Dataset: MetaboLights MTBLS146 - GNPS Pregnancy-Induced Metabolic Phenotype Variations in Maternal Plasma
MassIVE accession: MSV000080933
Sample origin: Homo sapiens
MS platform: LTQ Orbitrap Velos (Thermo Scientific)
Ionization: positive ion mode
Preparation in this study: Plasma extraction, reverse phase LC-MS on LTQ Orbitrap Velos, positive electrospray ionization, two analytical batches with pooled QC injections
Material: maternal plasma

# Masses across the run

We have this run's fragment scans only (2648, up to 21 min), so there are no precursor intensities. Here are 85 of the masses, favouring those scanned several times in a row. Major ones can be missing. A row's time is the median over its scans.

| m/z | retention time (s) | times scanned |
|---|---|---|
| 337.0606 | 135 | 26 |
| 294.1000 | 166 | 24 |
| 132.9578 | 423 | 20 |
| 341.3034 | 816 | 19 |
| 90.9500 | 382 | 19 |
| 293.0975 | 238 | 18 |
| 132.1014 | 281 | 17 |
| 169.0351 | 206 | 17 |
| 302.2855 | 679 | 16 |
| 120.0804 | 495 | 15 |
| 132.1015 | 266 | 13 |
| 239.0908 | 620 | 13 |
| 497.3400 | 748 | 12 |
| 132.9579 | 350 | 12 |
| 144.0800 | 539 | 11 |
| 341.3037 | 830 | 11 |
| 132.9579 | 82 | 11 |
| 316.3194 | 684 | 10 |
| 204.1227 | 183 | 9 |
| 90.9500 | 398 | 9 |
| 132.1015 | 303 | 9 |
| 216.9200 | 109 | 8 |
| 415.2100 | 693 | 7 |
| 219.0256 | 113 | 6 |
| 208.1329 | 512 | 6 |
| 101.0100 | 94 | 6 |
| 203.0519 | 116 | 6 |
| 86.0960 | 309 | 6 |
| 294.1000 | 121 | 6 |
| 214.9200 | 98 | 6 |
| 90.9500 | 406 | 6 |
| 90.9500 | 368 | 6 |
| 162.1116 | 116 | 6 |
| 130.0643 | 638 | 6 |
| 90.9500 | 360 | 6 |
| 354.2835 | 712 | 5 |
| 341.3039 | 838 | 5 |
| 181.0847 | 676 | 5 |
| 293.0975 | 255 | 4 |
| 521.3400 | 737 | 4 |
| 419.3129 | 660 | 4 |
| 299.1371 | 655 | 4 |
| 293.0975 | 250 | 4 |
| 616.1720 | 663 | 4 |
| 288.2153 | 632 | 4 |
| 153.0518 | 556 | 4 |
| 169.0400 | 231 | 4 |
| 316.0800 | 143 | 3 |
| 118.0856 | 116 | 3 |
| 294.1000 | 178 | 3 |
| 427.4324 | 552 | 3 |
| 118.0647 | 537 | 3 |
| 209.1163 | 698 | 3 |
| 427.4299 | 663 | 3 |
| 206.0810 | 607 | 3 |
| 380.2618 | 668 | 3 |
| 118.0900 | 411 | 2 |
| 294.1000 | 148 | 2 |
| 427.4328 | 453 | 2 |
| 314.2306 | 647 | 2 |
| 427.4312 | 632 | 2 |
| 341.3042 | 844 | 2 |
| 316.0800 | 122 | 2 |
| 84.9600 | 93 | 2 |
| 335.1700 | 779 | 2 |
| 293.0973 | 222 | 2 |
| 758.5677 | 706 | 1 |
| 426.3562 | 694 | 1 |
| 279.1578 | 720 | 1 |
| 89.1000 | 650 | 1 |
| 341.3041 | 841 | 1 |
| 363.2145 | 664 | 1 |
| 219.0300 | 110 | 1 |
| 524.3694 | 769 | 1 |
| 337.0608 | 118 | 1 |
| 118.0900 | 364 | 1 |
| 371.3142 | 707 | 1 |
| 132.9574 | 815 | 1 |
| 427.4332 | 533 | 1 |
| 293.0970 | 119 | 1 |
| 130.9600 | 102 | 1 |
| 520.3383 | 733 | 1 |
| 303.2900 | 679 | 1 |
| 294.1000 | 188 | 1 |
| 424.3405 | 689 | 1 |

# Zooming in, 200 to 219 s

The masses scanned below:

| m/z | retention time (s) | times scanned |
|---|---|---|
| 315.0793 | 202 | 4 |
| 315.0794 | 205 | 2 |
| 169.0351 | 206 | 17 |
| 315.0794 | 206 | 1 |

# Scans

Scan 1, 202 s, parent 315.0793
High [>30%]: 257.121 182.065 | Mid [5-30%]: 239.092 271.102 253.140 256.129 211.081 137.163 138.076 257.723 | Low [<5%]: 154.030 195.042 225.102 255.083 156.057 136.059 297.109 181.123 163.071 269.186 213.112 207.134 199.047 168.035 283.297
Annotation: Composition C10H16N2NaO8+; not identified further. A better scan would help confirm this. Much of the strong signal is not assigned to this ion.

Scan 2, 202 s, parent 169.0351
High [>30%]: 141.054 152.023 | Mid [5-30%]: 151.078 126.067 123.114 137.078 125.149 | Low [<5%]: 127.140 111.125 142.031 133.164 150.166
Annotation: Composition C5H5N4O3+; not identified further. A better scan would help confirm this. Much of the strong signal is not assigned to this ion.

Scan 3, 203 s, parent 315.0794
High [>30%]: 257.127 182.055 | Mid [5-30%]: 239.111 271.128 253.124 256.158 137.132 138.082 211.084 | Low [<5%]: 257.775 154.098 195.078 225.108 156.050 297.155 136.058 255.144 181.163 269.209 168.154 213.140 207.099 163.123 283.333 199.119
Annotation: Best ion formula, uncertain: C10H16N2NaO8+. A better scan would help confirm this. Much of the strong signal is not assigned to this ion.

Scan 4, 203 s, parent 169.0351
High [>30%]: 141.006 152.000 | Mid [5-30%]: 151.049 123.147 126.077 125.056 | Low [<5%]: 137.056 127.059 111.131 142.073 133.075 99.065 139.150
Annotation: Best ion formula, uncertain: C5H5N4O3+. A better scan would help confirm this. Much of the strong signal is not assigned to this ion.

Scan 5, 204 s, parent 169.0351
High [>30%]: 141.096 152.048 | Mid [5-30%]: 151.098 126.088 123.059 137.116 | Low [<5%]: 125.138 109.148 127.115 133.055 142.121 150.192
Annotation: Composition C5H5N4O3+; not identified further. A better scan would help confirm this. Much of the strong signal is not assigned to this ion.

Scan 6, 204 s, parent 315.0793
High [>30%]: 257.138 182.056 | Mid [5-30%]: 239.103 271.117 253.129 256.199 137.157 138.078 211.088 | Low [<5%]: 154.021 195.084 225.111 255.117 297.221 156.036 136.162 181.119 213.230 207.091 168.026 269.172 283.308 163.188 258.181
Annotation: Best ion formula, uncertain: C10H16N2NaO8+. A better scan would help confirm this. Much of the strong signal is not assigned to this ion.

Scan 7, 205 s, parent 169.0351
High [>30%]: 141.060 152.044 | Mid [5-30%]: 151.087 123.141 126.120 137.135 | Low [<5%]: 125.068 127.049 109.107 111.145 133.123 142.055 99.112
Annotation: Composition C5H5N4O3+; not identified further. A better scan would help confirm this. Much of the strong signal is not assigned to this ion.

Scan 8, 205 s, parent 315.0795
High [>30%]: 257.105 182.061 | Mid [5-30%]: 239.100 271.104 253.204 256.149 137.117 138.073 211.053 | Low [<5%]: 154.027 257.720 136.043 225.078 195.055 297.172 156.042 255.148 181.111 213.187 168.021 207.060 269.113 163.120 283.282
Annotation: Best ion formula, uncertain: C10H16N2NaO8+. A better scan would help confirm this. Much of the strong signal is not assigned to this ion.

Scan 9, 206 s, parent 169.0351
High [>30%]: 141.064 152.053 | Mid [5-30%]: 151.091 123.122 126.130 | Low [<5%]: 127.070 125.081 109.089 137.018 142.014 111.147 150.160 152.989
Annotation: Composition C5H5N4O3+; not identified further. A better scan would help confirm this. Much of the strong signal is not assigned to this ion.

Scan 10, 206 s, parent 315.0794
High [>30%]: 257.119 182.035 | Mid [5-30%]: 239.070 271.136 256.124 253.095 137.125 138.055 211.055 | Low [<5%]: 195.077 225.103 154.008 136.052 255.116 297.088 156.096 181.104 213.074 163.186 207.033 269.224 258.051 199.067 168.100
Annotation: Best ion formula, uncertain: C10H16N2NaO8+. A better scan would help confirm this. Much of the strong signal is not assigned to this ion.

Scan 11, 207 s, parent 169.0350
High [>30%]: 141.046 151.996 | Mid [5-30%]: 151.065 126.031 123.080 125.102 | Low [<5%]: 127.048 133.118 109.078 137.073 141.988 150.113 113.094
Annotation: Composition C5H5N4O3+; not identified further. A better scan would help confirm this. Much of the strong signal is not assigned to this ion.

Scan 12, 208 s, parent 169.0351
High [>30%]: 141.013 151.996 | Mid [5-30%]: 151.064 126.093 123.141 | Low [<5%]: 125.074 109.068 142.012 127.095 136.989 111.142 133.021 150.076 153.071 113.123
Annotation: Composition C5H5N4O3+; not identified further. A better scan would help confirm this. Much of the strong signal is not assigned to this ion.

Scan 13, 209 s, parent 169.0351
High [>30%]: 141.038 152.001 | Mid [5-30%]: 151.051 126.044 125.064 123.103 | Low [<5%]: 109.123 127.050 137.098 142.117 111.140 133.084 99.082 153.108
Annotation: Composition C5H5N4O3+; not identified further. A better scan would help confirm this.

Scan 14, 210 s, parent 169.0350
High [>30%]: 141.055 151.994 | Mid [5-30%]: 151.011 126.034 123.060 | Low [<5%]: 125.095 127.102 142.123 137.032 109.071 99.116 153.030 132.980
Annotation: Composition C5H5N4O3+; not identified further. A better scan would help confirm this. Much of the strong signal is not assigned to this ion.

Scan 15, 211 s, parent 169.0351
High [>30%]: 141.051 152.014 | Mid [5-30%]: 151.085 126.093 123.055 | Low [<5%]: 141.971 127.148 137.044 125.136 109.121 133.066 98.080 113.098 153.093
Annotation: Composition C5H5N4O3+; not identified further. A better scan would help confirm this. Much of the strong signal is not assigned to this ion.

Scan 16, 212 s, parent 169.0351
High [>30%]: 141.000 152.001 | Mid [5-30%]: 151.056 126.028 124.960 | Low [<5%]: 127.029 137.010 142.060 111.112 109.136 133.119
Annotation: Best ion formula, uncertain: C5H5N4O3+. A better scan would help confirm this. Much of the strong signal is not assigned to this ion.

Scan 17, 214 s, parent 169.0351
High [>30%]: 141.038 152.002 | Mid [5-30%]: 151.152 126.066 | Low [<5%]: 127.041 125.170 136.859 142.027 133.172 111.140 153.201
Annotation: Best ion formula, uncertain: C5H5N4O3+. A better scan would help confirm this.

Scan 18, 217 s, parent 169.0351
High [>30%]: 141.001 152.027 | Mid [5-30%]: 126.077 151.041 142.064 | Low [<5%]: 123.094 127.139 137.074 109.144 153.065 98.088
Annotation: Best ion formula, uncertain: C5H5N4O3+. A better scan would help confirm this. Much of the strong signal is not assigned to this ion.

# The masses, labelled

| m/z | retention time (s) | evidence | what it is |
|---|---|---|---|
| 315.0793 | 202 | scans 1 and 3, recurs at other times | probably C10H16N2NaO8+ (the spectrum may be mixed) (perhaps background, or a peak's tail) |
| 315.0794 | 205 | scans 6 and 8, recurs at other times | tentatively C10H16N2NaO8+ (the spectrum may be mixed) (perhaps background, or a peak's tail) |
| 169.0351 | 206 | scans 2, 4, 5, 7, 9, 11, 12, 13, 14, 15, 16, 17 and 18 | probably C5H5N4O3+ (the spectrum may be mixed) |
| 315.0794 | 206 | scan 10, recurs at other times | tentatively C10H16N2NaO8+ (the spectrum may be mixed) (perhaps background, or a peak's tail) |